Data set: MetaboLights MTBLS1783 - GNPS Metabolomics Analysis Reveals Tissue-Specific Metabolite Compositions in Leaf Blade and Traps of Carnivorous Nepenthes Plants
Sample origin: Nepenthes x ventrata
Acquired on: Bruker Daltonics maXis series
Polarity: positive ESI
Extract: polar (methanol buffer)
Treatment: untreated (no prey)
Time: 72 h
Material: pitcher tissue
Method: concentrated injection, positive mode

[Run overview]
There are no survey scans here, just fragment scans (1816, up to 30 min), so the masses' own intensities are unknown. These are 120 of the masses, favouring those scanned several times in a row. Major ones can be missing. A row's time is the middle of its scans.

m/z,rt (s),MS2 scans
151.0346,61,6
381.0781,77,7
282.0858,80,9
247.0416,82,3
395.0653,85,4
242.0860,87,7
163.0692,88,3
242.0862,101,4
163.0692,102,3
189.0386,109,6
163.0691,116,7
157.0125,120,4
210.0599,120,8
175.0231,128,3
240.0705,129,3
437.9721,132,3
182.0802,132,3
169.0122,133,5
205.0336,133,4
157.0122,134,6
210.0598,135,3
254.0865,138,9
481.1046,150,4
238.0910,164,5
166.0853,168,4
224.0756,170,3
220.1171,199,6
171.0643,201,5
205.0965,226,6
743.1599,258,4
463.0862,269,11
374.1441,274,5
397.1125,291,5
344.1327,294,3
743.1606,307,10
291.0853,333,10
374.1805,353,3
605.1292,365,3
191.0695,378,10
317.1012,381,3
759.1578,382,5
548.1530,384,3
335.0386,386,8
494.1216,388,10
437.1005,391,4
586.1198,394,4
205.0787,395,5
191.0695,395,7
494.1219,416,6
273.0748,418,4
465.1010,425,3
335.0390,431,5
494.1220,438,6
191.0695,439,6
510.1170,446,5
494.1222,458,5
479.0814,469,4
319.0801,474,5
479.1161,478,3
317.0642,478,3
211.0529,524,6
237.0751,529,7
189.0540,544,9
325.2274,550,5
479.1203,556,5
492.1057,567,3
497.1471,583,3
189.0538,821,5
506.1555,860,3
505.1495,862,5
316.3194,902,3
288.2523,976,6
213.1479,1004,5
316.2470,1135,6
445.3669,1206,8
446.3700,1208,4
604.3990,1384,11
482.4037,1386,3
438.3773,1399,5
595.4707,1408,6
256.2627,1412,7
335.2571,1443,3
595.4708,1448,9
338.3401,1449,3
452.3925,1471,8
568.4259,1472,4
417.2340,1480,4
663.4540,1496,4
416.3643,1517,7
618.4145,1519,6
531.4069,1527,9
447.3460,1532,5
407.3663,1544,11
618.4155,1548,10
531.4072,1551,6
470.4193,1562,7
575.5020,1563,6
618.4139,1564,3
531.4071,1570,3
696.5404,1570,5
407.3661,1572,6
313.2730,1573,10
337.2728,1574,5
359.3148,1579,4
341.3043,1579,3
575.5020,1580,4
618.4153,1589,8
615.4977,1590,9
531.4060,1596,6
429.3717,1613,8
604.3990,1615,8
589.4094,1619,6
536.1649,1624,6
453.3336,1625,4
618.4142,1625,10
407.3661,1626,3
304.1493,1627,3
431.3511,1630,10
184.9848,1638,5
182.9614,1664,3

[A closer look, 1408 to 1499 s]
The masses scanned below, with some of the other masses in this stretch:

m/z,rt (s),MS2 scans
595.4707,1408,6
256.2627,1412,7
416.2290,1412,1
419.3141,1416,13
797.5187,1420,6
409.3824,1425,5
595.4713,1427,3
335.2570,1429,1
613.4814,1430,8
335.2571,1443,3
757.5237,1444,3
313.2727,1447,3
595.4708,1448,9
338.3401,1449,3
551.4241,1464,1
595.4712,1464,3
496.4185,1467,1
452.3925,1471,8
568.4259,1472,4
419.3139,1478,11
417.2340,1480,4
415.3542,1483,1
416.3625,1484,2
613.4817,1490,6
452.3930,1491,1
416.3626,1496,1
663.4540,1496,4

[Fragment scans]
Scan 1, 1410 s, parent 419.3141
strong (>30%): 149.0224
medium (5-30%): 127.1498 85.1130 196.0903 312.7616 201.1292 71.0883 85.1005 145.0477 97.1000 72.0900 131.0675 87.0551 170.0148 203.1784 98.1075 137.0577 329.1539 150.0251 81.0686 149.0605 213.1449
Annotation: Ion C26H43O4+, likely [M+H]+ of C26H42O4; structure open. Confidence 0.90. Class: Benzene and substituted derivatives.
Possible structures for C26H42O4 [M+H]+ (probability): Diisononyl phthalate, CC(C)CCCCCCOC(=O)c1ccccc1C(=O)OCCCCCCC(C)C (10%) | Octyl decyl phthalate, CCCCCCCCCCOC(=O)c1ccccc1C(=O)OCCCCCCCC (4%) | Dinonyl phthalate, CCCCCCCCCOC(=O)c1ccccc1C(=O)OCCCCCCCCC (3%) | Bis(3,5,5-trimethylhexyl) phthalate, CC(CCOC(=O)c1ccccc1C(=O)OCCC(C)CC(C)(C)C)CC(C)(C)C (3%) | something else (80%)
Assigned peaks: 203.1784: C15H23+ | 149.0605: C9H9O2+ | 149.0224: C8H5O3+ | 85.1005: C6H13+

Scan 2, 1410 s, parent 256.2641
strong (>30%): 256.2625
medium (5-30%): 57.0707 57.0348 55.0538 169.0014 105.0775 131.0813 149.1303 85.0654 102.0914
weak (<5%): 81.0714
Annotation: Ion formula C16H34NO+; adduct and structure open. A better scan would help confirm this.

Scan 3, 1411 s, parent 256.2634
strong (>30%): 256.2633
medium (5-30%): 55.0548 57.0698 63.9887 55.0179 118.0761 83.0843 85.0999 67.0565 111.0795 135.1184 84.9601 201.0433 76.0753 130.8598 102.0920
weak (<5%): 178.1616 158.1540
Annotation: Ion formula C16H34NO+; adduct and structure open. A better scan would help confirm this.

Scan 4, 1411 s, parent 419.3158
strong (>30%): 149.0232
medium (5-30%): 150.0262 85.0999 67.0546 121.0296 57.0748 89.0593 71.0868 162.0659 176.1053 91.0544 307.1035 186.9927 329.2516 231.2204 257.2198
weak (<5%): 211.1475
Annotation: Tentatively Diisononyl phthalate, CC(C)CCCCCCOC(=O)c1ccccc1C(=O)OCCCCCCC(C)C or a related isomer (C26H42O4, [M+H]+). Confidence 0.60. Class: Benzene and substituted derivatives.
Possible structures for C26H42O4 [M+H]+ (probability): Diisononyl phthalate, CC(C)CCCCCCOC(=O)c1ccccc1C(=O)OCCCCCCC(C)C (13%) | Octyl decyl phthalate, CCCCCCCCCCOC(=O)c1ccccc1C(=O)OCCCCCCCC (7%) | bis(4,5-dimethylheptyl) benzene-1,2-dicarboxylate, CCC(C)C(C)CCCOC(=O)c1ccccc1C(=O)OCCCC(C)C(C)CC (5%) | Dinonyl phthalate, CCCCCCCCCOC(=O)c1ccccc1C(=O)OCCCCCCCCC (5%) | 1-O-butyl 2-O-tetradecyl benzene-1,2-dicarboxylate, CCCCCCCCCCCCCCOC(=O)c1ccccc1C(=O)OCCCC (5%) | something else (65%)
Assigned peaks: 211.1475: C16H19+ | 149.0232: C8H5O3+ | 91.0544: C7H7+ | 67.0546: C5H7+

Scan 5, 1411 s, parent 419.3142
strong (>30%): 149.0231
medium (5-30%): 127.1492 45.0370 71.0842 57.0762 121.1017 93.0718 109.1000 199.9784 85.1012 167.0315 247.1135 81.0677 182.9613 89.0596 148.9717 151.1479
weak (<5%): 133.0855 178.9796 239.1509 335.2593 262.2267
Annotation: Ion C26H43O4+, likely [M+H]+ of C26H42O4; structure open. Confidence 0.88. Class: Benzene and substituted derivatives.
Possible structures for C26H42O4 [M+H]+ (probability): Diisononyl phthalate, CC(C)CCCCCCOC(=O)c1ccccc1C(=O)OCCCCCCC(C)C (5%) | Octyl decyl phthalate, CCCCCCCCCCOC(=O)c1ccccc1C(=O)OCCCCCCCC (5%) | Dinonyl phthalate, CCCCCCCCCOC(=O)c1ccccc1C(=O)OCCCCCCCCC (4%) | 2-octadecoxycarbonylbenzoic acid, CCCCCCCCCCCCCCCCCCOC(=O)c1ccccc1C(=O)O (3%) | something else (83%)
Assigned peaks: 335.2593: C21H35O3+ (C5H8O lost) | 151.1479: C11H19+ | 149.0231: C8H5O3+ | 121.1017: C9H13+ | 85.1012: C6H13+

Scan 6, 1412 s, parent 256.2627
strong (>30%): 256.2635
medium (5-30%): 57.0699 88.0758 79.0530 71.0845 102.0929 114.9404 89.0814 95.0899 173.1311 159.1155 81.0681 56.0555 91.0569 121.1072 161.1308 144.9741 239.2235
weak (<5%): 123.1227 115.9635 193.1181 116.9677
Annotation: Ion C16H34NO+, likely [M+H]+ of C16H33NO; structure open.

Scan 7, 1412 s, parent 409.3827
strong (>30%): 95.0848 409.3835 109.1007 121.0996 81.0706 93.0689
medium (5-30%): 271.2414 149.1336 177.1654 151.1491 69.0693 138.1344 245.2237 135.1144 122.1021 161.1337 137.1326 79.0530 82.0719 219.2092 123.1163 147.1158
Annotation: Ion formula probably C30H49+. Confidence 0.88.
Assigned peaks: 409.3835: precursor | 271.2414: C20H31+ | 147.1158: C11H15+ | 137.1326: C10H17+ | 123.1163: C9H15+ | 109.1007: C8H13+ | 95.0848: C7H11+ | 93.0689: C7H9+ | 81.0706: C6H9+ | 69.0693: C5H9+

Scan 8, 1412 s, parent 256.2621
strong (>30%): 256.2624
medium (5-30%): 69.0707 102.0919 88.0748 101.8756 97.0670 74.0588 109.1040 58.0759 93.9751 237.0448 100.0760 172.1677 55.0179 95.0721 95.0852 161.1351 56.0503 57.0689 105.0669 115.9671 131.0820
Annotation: Tentatively Palmitamide, CCCCCCCCCCCCCCCC(N)=O or a related isomer (C16H33NO, [M+H]+).

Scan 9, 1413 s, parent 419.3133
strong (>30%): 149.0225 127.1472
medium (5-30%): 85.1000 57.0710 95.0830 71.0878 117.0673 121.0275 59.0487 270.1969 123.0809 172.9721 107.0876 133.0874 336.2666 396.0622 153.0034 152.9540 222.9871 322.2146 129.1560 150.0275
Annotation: Ion C26H43O4+, likely [M+H]+ of C26H42O4; structure open. Confidence 0.86.
Possible structures for C26H42O4 [M+H]+ (probability): Maxacalcitol, C=C1C(=CC=C2CCCC3(C)C2CCC3C(C)OCCC(C)(C)O)CC(O)CC1O (28%) | Diisononyl phthalate, CC(C)CCCCCCOC(=O)c1ccccc1C(=O)OCCCCCCC(C)C (11%) | Octyl decyl phthalate, CCCCCCCCCCOC(=O)c1ccccc1C(=O)OCCCCCCCC (4%) | something else (57%)
Assigned peaks: 270.1969: C19H26O+• | 149.0225: C8H5O3+ | 127.1472: C9H19+ | 123.0809: C8H11O+ | 121.0275: C7H5O2+ | 59.0487: C3H7O+

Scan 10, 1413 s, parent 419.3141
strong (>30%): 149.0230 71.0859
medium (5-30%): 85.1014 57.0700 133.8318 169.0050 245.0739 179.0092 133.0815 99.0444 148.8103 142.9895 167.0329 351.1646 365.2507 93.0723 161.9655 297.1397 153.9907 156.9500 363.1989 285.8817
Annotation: Ion C26H43O4+, likely [M+H]+ of C26H42O4; structure open. Confidence 0.89. Class: Benzene and substituted derivatives.
Possible structures for C26H42O4 [M+H]+ (probability): Diisononyl phthalate, CC(C)CCCCCCOC(=O)c1ccccc1C(=O)OCCCCCCC(C)C (10%) | bis(2,2-dimethylheptyl) benzene-1,2-dicarboxylate, CCCCCC(C)(C)COC(=O)c1ccccc1C(=O)OCC(C)(C)CCCCC (8%) | Maxacalcitol, C=C1C(=CC=C2CCCC3(C)C2CCC3C(C)OCCC(C)(C)O)CC(O)CC1O (8%) | bis(4,6-dimethylheptyl) benzene-1,2-dicarboxylate, CC(C)CC(C)CCCOC(=O)c1ccccc1C(=O)OCCCC(C)CC(C)C (7%) | CCCCC(C)CCCOC(=O)c1ccccc1C(=O)OCCCCCCC(C)C (4%) | something else (63%)
Assigned peaks: 167.0329: C8H7O4+ | 149.0230: C8H5O3+ | 99.0444: C5H7O2+ | 85.1014: C6H13+ | 71.0859: C5H11+ | 57.0700: C4H9+

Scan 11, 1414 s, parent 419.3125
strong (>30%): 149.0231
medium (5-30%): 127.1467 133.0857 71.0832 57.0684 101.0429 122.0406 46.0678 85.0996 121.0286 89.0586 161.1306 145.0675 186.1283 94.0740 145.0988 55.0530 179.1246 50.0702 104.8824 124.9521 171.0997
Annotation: Ion C26H43O4+, likely [M+H]+ of C26H42O4; structure open. Confidence 0.84. Class: Benzene and substituted derivatives.
Possible structures for C26H42O4 [M+H]+ (probability): Diisononyl phthalate, CC(C)CCCCCCOC(=O)c1ccccc1C(=O)OCCCCCCC(C)C (26%) | Octyl decyl phthalate, CCCCCCCCCCOC(=O)c1ccccc1C(=O)OCCCCCCCC (5%) | Dinonyl phthalate, CCCCCCCCCOC(=O)c1ccccc1C(=O)OCCCCCCCCC (4%) | something else (65%)
Assigned peaks: 149.0231: C8H5O3+ | 121.0286: C7H5O2+

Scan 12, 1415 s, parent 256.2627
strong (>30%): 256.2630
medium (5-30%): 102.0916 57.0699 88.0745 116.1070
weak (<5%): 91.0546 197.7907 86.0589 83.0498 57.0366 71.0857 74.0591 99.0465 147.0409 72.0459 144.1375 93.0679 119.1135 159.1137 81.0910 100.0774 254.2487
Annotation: [M+H]+ of C16H33NO; probably Palmitamide, CCCCCCCCCCCCCCCC(N)=O or a near isomer.

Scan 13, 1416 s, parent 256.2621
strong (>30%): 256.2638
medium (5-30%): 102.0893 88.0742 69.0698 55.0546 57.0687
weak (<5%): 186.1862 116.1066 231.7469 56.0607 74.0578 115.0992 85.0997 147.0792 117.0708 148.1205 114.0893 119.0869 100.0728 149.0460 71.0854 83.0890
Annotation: Ion C16H34NO+, likely [M+H]+ of C16H33NO; structure open.

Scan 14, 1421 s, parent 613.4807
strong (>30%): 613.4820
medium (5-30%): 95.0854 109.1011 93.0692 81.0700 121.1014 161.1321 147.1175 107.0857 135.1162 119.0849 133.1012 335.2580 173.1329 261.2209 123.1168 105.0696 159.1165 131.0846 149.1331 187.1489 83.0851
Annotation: Ion formula C39H65O5+; adduct and structure open. Confidence 1.00. Class: Glycerolipids.
Assigned peaks: 613.4820: precursor | 335.2580: C21H35O3+ | 261.2209: C18H29O+ | 187.1489: C14H19+ | 173.1329: C13H17+ | 161.1321: C12H17+ | 159.1165: C12H15+ | 149.1331: C11H17+ | 147.1175: C11H15+ | 135.1162: C10H15+ | 133.1012: C10H13+ | 131.0846: C10H11+ | 123.1168: C9H15+ | 121.1014: C9H13+ | 119.0849: C9H11+ | 109.1011: C8H13+ | 107.0857: C8H11+ | 105.0696: C8H9+ | 95.0854: C7H11+ | 93.0692: C7H9+ | 83.0851: C6H11+ | 81.0700: C6H9+

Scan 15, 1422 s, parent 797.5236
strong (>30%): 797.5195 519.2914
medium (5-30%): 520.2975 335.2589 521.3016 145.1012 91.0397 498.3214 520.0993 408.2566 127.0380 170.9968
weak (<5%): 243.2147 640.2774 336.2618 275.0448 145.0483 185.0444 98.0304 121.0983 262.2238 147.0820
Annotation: By mass alone: 145.1012 C11H13+, 91.0397 C3H7O3+. Formula: undetermined. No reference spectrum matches.

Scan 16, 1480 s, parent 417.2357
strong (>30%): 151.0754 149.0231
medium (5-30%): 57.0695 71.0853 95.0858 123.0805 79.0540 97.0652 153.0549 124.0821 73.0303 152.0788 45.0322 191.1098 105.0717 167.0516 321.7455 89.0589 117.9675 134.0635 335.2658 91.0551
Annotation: Ion formula probably C23H33N2O5+. A better scan would help confirm this. Confidence 0.72.
Assigned peaks: 153.0549: C8H9O3+ | 151.0754: C9H11O2+ | 149.0231: C8H5O3+ | 123.0805: C8H11O+ | 97.0652: C6H9O+ | 95.0858: C7H11+ | 79.0540: C6H7+ | 71.0853: C5H11+ | 57.0695: C4H9+

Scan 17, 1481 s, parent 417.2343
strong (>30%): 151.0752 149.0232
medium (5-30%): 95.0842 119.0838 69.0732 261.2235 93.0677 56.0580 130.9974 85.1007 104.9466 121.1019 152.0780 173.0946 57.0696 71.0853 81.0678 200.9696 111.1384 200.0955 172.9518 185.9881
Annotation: By mass alone: 121.1019 C9H13+, 85.1007 C6H13+, 71.0853 C5H11+, 57.0696 C4H9+. Formula: undetermined. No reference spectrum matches.

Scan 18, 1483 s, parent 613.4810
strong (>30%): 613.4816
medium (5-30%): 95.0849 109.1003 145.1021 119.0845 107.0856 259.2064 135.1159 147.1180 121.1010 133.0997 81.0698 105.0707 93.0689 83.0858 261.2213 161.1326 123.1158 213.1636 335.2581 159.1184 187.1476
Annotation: Ion formula probably C39H65O5+.
Assigned peaks: 613.4816: precursor | 335.2581: C21H35O3+ | 261.2213: C18H29O+ | 259.2064: C18H27O+ | 213.1636: C16H21+ | 187.1476: C14H19+ | 161.1326: C12H17+ | 135.1159: C10H15+ | 123.1158: C9H15+ | 121.1010: C9H13+ | 119.0845: C9H11+ | 109.1003: C8H13+ | 107.0856: C8H11+ | 105.0707: C8H9+ | 95.0849: C7H11+ | 93.0689: C7H9+ | 83.0858: C6H11+ | 81.0698: C6H9+

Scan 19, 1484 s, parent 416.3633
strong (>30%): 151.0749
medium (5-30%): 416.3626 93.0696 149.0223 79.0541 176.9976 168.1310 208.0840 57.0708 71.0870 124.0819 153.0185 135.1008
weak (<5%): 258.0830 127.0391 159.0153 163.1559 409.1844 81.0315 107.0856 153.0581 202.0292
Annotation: By mass alone: 135.1008 C6H15O3+, 93.0696 C7H9+, 79.0541 C6H7+. Formula: undetermined. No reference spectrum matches.

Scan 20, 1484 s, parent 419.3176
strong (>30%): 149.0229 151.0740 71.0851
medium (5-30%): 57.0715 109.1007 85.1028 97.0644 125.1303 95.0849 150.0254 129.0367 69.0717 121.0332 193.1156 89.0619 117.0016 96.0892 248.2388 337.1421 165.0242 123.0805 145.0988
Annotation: By mass alone: 123.0805 C8H11O+, 109.1007 C8H13+, 95.0849 C7H11+, 71.0851 C5H11+. Formula: undetermined. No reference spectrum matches.

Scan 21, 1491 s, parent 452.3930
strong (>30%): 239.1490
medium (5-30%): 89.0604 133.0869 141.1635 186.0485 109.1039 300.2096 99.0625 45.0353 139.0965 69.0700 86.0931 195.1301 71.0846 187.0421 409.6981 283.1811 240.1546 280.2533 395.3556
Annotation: Tentatively CCCCCCCCCCCCCCOCCOCCOCCOCCOCCO or a related isomer (C24H50O6, [M+NH4]+). Confidence 0.50.
Possible structures for C24H50O6 [M+NH4]+ (probability): CCCCCCCCCCCCCCOCCOCCOCCOCCOCCO (34%) | something else (66%)
Assigned peaks: 239.1490: C10H23O6+ | 141.1635: C10H21+ | 71.0846: C5H11+ | 69.0700: C5H9+

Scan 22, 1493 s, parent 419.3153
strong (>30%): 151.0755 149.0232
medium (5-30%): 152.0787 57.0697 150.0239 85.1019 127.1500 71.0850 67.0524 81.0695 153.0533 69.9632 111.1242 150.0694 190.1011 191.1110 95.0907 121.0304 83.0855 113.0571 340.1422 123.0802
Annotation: Ion formula probably C26H43O4+. Confidence 0.86.
Possible structures for C26H42O4 [M+H]+ (probability): Diisononyl phthalate, CC(C)CCCCCCOC(=O)c1ccccc1C(=O)OCCCCCCC(C)C (26%) | CCCC(C)(C)CCCOC(=O)c1ccccc1C(=O)OCCCC(C)CC(C)C (5%) | bis(4,6-dimethylheptyl) benzene-1,2-dicarboxylate, CC(C)CC(C)CCCOC(=O)c1ccccc1C(=O)OCCCC(C)CC(C)C (5%) | bis(4,5,5-trimethylhexyl) benzene-1,2-dicarboxylate, CC(CCCOC(=O)c1ccccc1C(=O)OCCCC(C)C(C)(C)C)C(C)(C)C (4%) | Octyl decyl phthalate, CCCCCCCCCCOC(=O)c1ccccc1C(=O)OCCCCCCCC (4%) | something else (56%)
Assigned peaks: 151.0755: C9H11O2+ | 149.0232: C8H5O3+ | 123.0802: C8H11O+ | 85.1019: C6H13+ | 83.0855: C6H11+ | 81.0695: C6H9+ | 71.0850: C5H11+ | 57.0697: C4H9+

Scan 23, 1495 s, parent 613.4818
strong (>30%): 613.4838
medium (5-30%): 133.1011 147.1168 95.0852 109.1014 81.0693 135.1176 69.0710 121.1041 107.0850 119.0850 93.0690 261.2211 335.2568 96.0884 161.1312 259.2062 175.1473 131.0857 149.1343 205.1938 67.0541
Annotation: Ion C39H65O5+, likely [M+H]+ of C39H64O5; structure open. Confidence 0.84.
Assigned peaks: 613.4838: precursor | 335.2568: C21H35O3+ | 261.2211: C18H29O+ | 259.2062: C18H27O+ | 205.1938: C15H25+ | 175.1473: C13H19+ | 147.1168: C11H15+ | 133.1011: C10H13+ | 131.0857: C10H11+ | 119.0850: C9H11+ | 109.1014: C8H13+ | 107.0850: C8H11+ | 95.0852: C7H11+ | 93.0690: C7H9+ | 81.0693: C6H9+ | 67.0541: C5H7+

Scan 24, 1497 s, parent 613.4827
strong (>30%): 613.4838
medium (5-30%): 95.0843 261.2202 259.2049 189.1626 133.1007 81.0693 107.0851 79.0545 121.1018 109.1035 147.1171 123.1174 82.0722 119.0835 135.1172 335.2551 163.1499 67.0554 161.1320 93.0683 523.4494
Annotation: Ion formula probably C39H65O5+. Confidence 0.88.
Assigned peaks: 613.4838: precursor | 523.4494: C36H59O2+ (C3H6O3 lost) | 261.2202: C18H29O+ | 259.2049: C18H27O+ | 189.1626: C14H21+ | 161.1320: C12H17+ | 147.1171: C11H15+ | 135.1172: C10H15+ | 133.1007: C10H13+ | 123.1174: C9H15+ | 121.1018: C9H13+ | 107.0851: C8H11+ | 81.0693: C6H9+ | 79.0545: C6H7+

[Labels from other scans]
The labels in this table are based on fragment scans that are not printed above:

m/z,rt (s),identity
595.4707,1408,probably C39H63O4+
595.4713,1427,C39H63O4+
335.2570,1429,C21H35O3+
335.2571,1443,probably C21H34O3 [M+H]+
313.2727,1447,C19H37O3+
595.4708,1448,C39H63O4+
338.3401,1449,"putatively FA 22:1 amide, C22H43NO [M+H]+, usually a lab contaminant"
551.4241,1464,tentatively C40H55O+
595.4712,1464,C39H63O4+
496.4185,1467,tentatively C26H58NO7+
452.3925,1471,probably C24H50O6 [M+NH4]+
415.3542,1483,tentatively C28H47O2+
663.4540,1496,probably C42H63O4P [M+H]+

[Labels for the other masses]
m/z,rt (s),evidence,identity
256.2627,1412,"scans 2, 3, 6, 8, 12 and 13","likely Palmitamide or an isomer, C16H33NO [M+H]+, usually a lab contaminant"
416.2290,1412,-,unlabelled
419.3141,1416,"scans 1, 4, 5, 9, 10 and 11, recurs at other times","tentatively Diisononyl phthalate or an isomer, C26H42O4 [M+H]+, usually a lab contaminant (perhaps background, or a peak's tail)"
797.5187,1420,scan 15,unlabelled
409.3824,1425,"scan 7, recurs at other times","tentatively C30H49+ (perhaps background, or a peak's tail)"
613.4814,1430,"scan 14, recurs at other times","C39H65O5+ (perhaps background, or a peak's tail)"
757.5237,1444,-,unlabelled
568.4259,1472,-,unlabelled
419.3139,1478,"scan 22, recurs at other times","tentatively C26H43O4+ (perhaps background, or a peak's tail)"
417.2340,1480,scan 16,tentatively C23H33N2O5+
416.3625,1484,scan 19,unlabelled
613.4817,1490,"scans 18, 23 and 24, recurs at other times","probably C39H64O5 [M+H]+ (perhaps background, or a peak's tail)"
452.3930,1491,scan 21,"tentatively CCCCCCCCCCCCCCOCCOCCOCCOCCOCCO or an isomer, C24H50O6 [M+NH4]+, usually a lab contaminant"
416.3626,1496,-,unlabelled